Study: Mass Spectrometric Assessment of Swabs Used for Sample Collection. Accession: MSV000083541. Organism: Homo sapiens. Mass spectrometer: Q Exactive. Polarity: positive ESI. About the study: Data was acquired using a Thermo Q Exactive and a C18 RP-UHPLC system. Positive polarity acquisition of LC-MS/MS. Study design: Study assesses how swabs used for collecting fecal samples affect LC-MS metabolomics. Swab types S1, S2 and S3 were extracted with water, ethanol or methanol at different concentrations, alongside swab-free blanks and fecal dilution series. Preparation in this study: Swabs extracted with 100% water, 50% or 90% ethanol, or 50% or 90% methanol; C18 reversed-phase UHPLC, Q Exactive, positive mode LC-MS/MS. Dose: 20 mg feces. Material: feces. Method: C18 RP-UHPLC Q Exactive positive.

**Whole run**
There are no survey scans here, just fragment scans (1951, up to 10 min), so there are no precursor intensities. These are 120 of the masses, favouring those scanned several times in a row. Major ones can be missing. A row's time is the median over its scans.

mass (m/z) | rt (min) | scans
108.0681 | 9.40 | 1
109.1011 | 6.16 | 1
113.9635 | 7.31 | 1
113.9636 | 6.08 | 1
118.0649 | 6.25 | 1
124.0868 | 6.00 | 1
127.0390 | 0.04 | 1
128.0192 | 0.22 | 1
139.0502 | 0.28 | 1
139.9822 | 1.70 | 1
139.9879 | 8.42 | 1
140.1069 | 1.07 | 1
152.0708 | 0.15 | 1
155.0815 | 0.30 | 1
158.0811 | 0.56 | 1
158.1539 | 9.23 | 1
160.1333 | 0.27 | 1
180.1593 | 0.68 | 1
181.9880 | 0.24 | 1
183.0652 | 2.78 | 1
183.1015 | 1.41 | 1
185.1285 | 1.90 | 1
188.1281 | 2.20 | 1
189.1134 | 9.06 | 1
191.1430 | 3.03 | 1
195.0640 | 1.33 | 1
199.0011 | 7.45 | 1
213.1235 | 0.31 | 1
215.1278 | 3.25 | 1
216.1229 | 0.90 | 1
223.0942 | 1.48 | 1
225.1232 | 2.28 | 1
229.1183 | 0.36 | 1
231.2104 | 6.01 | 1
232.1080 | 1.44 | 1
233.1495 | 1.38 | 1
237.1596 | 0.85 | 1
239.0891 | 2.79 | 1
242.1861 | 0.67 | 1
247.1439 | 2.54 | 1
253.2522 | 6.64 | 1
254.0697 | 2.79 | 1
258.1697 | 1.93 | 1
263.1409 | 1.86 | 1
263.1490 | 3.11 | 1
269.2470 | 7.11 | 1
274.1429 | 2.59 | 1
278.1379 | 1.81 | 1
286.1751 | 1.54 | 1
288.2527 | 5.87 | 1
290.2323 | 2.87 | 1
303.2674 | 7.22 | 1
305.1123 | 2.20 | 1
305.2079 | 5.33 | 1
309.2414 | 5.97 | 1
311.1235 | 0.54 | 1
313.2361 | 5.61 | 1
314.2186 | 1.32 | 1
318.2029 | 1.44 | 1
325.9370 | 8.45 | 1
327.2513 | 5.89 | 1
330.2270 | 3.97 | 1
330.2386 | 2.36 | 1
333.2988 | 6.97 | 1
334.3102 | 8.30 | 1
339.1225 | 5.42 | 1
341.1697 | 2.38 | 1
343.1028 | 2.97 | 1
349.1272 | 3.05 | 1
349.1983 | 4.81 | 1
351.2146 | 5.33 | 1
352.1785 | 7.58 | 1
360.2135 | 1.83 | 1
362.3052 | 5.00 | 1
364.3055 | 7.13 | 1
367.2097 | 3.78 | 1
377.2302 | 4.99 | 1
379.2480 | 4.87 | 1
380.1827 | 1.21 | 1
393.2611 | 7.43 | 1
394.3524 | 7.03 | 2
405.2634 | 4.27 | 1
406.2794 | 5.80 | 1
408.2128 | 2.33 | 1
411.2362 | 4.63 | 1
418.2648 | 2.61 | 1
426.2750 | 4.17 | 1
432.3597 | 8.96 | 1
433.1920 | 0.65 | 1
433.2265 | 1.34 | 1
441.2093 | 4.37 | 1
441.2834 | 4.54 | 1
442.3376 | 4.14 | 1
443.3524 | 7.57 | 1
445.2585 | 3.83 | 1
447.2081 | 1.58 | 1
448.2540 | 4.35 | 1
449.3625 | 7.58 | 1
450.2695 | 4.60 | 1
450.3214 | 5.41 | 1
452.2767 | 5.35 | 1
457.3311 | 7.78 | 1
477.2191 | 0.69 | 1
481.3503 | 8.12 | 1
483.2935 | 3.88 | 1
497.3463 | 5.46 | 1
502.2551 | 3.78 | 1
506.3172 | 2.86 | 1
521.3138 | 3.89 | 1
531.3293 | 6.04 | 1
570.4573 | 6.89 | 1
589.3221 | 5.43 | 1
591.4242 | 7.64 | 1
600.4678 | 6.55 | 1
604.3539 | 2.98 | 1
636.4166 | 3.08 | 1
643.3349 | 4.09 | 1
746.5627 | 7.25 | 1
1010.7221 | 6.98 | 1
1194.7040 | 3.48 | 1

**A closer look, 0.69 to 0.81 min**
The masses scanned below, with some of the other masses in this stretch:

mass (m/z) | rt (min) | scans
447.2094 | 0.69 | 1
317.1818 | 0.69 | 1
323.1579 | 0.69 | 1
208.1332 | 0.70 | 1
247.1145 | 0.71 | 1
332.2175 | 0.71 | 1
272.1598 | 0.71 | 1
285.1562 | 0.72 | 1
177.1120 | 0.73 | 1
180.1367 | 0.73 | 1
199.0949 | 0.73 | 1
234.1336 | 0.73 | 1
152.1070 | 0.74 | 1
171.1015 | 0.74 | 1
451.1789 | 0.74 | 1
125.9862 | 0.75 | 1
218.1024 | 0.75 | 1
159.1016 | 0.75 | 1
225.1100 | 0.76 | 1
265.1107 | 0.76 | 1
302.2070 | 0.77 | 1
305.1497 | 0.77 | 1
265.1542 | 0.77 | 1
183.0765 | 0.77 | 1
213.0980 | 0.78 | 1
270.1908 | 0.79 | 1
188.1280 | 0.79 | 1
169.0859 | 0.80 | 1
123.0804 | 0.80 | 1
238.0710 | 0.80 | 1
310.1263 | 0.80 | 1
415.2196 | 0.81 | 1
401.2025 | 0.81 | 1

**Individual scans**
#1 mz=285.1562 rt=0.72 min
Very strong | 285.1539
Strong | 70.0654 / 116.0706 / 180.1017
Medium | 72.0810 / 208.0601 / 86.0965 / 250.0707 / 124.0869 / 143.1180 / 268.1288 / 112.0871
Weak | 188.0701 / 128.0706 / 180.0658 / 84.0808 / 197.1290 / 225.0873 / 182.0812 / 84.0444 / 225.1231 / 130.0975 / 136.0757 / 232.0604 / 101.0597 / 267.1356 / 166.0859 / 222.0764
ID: Ion formula probably C12H21N4O4+.
Fragment ions:
  285.1539 precursor
  268.1288 C12H18N3O4+ (NH3 lost)
  225.1231 C11H17N2O3+ (CH4N2O lost)
  225.0873 C10H13N2O4+ (C2H8N2 lost)
  197.1290 C10H17N2O2+ (C2H4N2O2 lost)
  188.0701 C11H10NO2+
  182.0812 C9H12NO3+
  180.1017 C10H14NO2+
  180.0658 C9H10NO3+
  166.0859 C9H12NO2+
  143.1180 C7H15N2O+
  136.0757 C8H10NO+
  130.0975 C5H12N3O+
  128.0706 C6H10NO2+
  124.0869 C6H10N3+
  116.0706 C5H10NO2+
  112.0871 C5H10N3+
  101.0597 C5H9O2+
  86.0965 C5H12N+
  84.0808 C5H10N+
  84.0444 C4H6NO+
  72.0810 C4H10N+
  70.0654 C4H8N+

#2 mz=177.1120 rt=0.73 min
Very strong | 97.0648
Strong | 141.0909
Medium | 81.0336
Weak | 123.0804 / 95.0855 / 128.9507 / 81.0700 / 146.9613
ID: Likely formula C8H16O4 ([M+H]+, ion C8H17O4+).
Fragment ions:
  141.0909 C8H13O2+ (2 H2O lost)
  123.0804 C8H11O+ (3 H2O lost)
  97.0648 C6H9O+
  95.0855 C7H11+
  81.0700 C6H9+
  81.0336 C5H5O+
Ranked candidates for C8H16O4 [M+H]+:
  CC(O)C1(O)CCC(O)OC1C (in silico) (0.18)
  2,3-Dihydropyrenophorolic acid, CC(O)CCC(O)CCC(=O)O (0.04)
  something else (0.78)

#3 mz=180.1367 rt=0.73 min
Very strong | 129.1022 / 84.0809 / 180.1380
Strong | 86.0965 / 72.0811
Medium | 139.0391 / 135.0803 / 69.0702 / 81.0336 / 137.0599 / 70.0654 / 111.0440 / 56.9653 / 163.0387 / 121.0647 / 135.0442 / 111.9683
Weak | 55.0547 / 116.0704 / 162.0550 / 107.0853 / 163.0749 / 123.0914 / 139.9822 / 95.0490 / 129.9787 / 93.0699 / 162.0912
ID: By mass alone: 123.0914 C7H11N2+, 107.0853 C8H11+, 93.0699 C7H9+, 86.0965 C5H12N+, 84.0809 C5H10N+, 81.0336 C5H5O+, 72.0811 C4H10N+, 70.0654 C4H8N+, 69.0702 C5H9+, 55.0547 C4H7+. Often a marker: 86.0965 (leucine or isoleucine immonium), 84.0809 (lysine or pipecolate immonium), 70.0654 (proline immonium); isomers are possible.

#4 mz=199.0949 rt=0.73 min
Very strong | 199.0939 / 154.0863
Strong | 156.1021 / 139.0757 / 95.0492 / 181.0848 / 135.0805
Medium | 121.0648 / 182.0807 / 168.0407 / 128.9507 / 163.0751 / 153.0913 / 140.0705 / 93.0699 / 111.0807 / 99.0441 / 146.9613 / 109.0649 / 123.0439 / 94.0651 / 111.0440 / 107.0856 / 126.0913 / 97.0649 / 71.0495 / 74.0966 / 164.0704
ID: Mass differences fit H2O to 181.0848, 2 H2O to 163.0751. By mass alone: 111.0807 C7H11O+, 107.0856 C8H11+, 94.0651 C6H8N+, 93.0699 C7H9+, 71.0495 C4H7O+.

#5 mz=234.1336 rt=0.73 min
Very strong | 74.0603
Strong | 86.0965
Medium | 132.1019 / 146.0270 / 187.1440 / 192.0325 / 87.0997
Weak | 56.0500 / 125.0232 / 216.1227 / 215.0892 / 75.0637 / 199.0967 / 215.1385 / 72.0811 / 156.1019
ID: Likely formula C10H19NO5 ([M+H]+, ion C10H20NO5+).
Fragment ions:
  216.1227 C10H18NO4+ (H2O lost)
  199.0967 C10H15O4+ (H2O + NH3 lost)
  156.1019 C8H14NO2+ (C2H6O3 lost)
  132.1019 C6H14NO2+
  125.0232 C6H5O3+
  86.0965 C5H12N+
  74.0603 C3H8NO+
  72.0811 C4H10N+
  56.0500 C3H6N+

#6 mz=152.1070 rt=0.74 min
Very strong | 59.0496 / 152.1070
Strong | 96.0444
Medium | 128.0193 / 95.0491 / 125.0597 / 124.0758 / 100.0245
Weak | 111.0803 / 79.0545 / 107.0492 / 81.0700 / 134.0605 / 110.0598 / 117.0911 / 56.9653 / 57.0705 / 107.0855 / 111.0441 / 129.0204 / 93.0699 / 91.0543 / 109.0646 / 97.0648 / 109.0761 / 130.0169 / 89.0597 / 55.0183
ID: Composition C9H14NO+; not identified further.
Fragment ions:
  152.1070 precursor
  124.0758 C7H10NO+ (C2H4 lost)
  111.0803 C7H11O+ (C2H3N lost)
  110.0598 C6H8NO+ (C3H6 lost)
  109.0646 C7H9O+ (C2H5N lost)
  107.0855 C8H11+ (CH3NO lost)
  107.0492 C7H7O+ (C2H7N lost)
  97.0648 C6H9O+ (C3H5N lost)
  96.0444 C5H6NO+ (C4H8 lost)
  95.0491 C6H7O+ (C3H7N lost)
  93.0699 C7H9+ (C2H5NO lost)
  91.0543 C7H7+ (C2H7NO lost)
  81.0700 C6H9+ (C3H5NO lost)
  79.0545 C6H7+ (C3H7NO lost)
  59.0496 C3H7O+ (C6H7N lost)
  57.0705 C4H9+ (C5H5NO lost)
  55.0183 C3H3O+ (C6H11N lost)

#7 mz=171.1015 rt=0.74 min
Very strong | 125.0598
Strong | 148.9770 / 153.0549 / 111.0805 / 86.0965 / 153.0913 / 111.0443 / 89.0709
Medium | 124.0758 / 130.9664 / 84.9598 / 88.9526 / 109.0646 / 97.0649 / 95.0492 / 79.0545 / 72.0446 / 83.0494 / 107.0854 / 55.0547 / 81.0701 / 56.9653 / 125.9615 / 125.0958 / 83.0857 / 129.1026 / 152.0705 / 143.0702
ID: Mass differences fit H2O to 153.0913, C2H6O to 125.0598, C2H4O2 to 111.0805, CH2O2 + H2O to 107.0854. By mass alone: 129.1026 C6H13N2O+, 111.0443 C6H7O2+, 107.0854 C8H11+, 97.0649 C6H9O+, 83.0857 C6H11+, 83.0494 C5H7O+, 81.0701 C6H9+, 79.0545 C6H7+, 55.0547 C4H7+.

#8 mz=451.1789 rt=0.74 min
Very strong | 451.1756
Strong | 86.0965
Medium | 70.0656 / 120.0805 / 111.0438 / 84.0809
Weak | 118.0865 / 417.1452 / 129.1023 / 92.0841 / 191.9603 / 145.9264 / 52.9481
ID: By mass alone: 120.0805 C8H10N+, 118.0865 C5H12NO2+, 86.0965 C5H12N+, 84.0809 C5H10N+, 70.0656 C4H8N+. Often a marker: 120.0805 (phenylalanine immonium), 86.0965 (leucine or isoleucine immonium), 84.0809 (lysine or pipecolate immonium); isomers are possible.

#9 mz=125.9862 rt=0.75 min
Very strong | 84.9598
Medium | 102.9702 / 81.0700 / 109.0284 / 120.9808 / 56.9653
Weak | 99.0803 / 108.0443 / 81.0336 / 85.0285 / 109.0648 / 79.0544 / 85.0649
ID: Reads as calcium adduct ion (CaC3H4NO2+).

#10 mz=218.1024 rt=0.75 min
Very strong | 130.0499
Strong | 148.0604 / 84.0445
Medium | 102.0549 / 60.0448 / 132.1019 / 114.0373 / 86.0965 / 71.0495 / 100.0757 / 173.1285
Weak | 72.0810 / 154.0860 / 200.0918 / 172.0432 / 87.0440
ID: Likely formula C9H15NO5 ([M+H]+, ion C9H16NO5+).
Fragment ions:
  200.0918 C9H14NO4+ (H2O lost)
  154.0860 C8H12NO2+ (CH2O2 + H2O lost)
  148.0604 C5H10NO4+ (C4H6O lost)
  132.1019 C6H14NO2+ (C3H2O3 lost)
  130.0499 C5H8NO3+ (C4H8O2 lost)
  102.0549 C4H8NO2+
  100.0757 C5H10NO+
  87.0440 C4H7O2+
  86.0965 C5H12N+
  84.0445 C4H6NO+
  72.0810 C4H10N+
  71.0495 C4H7O+
  60.0448 C2H6NO+
Ranked candidates for C9H15NO5 [M+H]+:
  2-(butanoylamino)pentanedioic acid, CCCC(=O)NC(CCC(=O)O)C(=O)O (0.42)
  something else (0.58)

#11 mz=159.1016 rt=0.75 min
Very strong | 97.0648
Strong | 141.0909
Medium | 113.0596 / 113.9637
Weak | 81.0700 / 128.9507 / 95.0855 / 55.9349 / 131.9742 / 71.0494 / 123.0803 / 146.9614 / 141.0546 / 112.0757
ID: Likely formula C8H14O3 ([M+H]+, ion C8H15O3+).
Fragment ions:
  141.0909 C8H13O2+ (H2O lost)
  123.0803 C8H11O+ (2 H2O lost)
  113.0596 C6H9O2+ (C2H6O lost)
  97.0648 C6H9O+ (C2H6O2 lost)
  95.0855 C7H11+ (CH2O2 + H2O lost)
  81.0700 C6H9+ (C2H6O3 lost)
  71.0494 C4H7O+ (C4H8O2 lost)

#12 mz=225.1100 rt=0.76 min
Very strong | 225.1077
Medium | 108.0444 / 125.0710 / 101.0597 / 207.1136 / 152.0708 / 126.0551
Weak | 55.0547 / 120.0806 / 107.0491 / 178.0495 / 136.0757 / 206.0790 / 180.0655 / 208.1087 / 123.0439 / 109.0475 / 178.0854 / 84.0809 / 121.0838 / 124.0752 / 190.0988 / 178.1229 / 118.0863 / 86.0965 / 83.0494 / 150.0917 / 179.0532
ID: By mass alone: 152.0708 C8H10NO2+, 150.0917 C9H12NO+, 120.0806 C8H10N+, 118.0863 C5H12NO2+, 86.0965 C5H12N+, 84.0809 C5H10N+, 83.0494 C5H7O+, 55.0547 C4H7+. Often a marker: 120.0806 (phenylalanine immonium), 86.0965 (leucine or isoleucine immonium), 84.0809 (lysine or pipecolate immonium); isomers are possible.

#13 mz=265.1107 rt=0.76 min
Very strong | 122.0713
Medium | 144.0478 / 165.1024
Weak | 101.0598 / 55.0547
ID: Composition C12H17N4OS+; not identified further. Class: Diazines.
Fragment ions:
  165.1024 C9H13N2O+
  144.0478 C6H10NOS+
  122.0713 C6H8N3+
  55.0547 C4H7+

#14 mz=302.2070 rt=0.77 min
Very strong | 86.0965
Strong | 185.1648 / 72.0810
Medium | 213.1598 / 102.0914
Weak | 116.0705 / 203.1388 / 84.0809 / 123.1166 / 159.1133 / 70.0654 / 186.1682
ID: Likely formula C14H27N3O4 ([M+H]+, ion C14H28N3O4+). Class: Polypeptides.
Fragment ions:
  213.1598 C11H21N2O2+ (C3H7NO2 lost)
  203.1388 C9H19N2O3+ (C5H9NO lost)
  185.1648 C10H21N2O+
  159.1133 C7H15N2O2+
  123.1166 C9H15+
  116.0705 C5H10NO2+
  102.0914 C5H12NO+
  86.0965 C5H12N+
  84.0809 C5H10N+
  72.0810 C4H10N+
  70.0654 C4H8N+
Ranked candidates for C14H27N3O4 [M+H]+:
  Ile-Val-Ala, CCC(C)C(N)C(=O)NC(C(=O)NC(C)C(=O)O)C(C)C (0.06)
  Val-Ile-Ala, CCC(C)C(NC(=O)C(N)C(C)C)C(=O)NC(C)C(=O)O (0.04)
  something else (0.90)

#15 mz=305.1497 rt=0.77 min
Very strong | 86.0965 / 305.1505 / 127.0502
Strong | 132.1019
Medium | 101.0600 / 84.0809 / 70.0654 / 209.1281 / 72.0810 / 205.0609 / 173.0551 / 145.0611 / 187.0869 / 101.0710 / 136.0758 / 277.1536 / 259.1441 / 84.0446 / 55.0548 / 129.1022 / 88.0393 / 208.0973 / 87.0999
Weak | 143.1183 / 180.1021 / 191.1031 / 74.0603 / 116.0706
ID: Likely formula C16H20N2O4 ([M+H]+, ion C16H21N2O4+).
Fragment ions:
  305.1505 precursor
  277.1536 C15H21N2O3+ (CO lost)
  259.1441 C15H19N2O2+ (CH2O2 lost)
  209.1281 C11H17N2O2+ (C5H4O2 lost)
  208.0973 C11H14NO3+ (C5H7NO lost)
  205.0609 C10H9N2O3+
  191.1031 C7H15N2O4+
  187.0869 C11H11N2O+
  180.1021 C10H14NO2+
  173.0551 C6H9N2O4+
  145.0611 C5H9N2O3+
  143.1183 C7H15N2O+
  136.0758 C8H10NO+
  132.1019 C6H14NO2+
  129.1022 C6H13N2O+
  127.0502 C5H7N2O2+
  116.0706 C5H10NO2+
  101.0710 C4H9N2O+
  101.0600 C5H9O2+
  88.0393 C3H6NO2+
  86.0965 C5H12N+
  84.0809 C5H10N+
  84.0446 C4H6NO+
  74.0603 C3H8NO+
  72.0810 C4H10N+
  70.0654 C4H8N+
  55.0548 C4H7+

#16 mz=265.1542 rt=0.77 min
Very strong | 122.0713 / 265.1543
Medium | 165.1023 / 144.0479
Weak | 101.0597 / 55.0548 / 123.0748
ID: Composition C14H21N2O3+; not identified further. This scan alone may not settle the call.

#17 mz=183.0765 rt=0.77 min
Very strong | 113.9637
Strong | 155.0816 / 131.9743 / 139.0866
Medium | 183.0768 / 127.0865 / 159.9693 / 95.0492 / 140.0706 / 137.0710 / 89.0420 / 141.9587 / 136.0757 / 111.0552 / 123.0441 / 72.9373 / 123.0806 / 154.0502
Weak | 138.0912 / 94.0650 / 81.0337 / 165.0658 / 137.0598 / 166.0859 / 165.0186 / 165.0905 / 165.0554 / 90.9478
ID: Ion formula probably C8H11N2O3+. The call may need more than this one scan.

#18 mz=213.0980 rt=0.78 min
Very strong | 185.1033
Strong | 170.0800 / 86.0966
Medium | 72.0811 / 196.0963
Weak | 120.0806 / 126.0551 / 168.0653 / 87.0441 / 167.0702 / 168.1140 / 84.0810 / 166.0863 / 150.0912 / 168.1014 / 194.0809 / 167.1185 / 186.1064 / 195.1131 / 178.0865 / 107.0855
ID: Likely formula C8H12N4O3 ([M+H]+, ion C8H13N4O3+).
Fragment ions:
  196.0963 C8H12N4O2+•
  185.1033 C7H13N4O2+ (CO lost)
  170.0800 C6H10N4O2+•
  126.0551 C6H8NO2+ (C2H5N3O lost)
  87.0441 C4H7O2+
  86.0966 C5H12N+
  84.0810 C5H10N+
  72.0811 C4H10N+
Ranked candidates for C8H12N4O3 [M+H]+:
  CN(C=O)c1c(N)n(C)c(=O)n(C)c1=O (0.53)
  something else (0.47)

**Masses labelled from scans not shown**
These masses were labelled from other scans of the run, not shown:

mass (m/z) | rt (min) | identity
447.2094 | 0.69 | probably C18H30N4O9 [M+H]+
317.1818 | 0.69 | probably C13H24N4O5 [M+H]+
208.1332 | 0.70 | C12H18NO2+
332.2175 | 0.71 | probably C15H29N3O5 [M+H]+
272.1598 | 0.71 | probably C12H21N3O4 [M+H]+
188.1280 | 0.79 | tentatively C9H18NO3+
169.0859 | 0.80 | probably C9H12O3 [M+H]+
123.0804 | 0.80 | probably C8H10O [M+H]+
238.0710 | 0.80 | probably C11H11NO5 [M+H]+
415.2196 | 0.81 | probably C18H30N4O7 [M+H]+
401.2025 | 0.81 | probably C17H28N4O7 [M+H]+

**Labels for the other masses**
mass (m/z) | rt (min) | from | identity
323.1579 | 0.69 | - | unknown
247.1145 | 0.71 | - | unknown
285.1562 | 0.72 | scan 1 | tentatively C12H21N4O4+
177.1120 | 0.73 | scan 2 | probably C8H16O4 [M+H]+
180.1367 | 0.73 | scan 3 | unknown
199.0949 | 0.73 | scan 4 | unknown
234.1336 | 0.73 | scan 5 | probably C10H19NO5 [M+H]+
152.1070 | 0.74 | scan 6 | C9H14NO+
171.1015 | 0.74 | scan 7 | unknown
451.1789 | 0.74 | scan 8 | unknown
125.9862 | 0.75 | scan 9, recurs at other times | probably a calcium adduct ion (perhaps background, or a peak's tail)
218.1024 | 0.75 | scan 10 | probably C9H15NO5 [M+H]+
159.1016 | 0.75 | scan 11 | probably C8H14O3 [M+H]+
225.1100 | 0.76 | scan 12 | unknown
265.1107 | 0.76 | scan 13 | C12H17N4OS+
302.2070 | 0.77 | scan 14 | probably C14H27N3O4 [M+H]+
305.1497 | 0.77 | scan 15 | probably C16H20N2O4 [M+H]+
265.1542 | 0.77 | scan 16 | probably C14H21N2O3+
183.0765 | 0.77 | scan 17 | tentatively C8H11N2O3+
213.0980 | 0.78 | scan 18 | probably C8H12N4O3 [M+H]+
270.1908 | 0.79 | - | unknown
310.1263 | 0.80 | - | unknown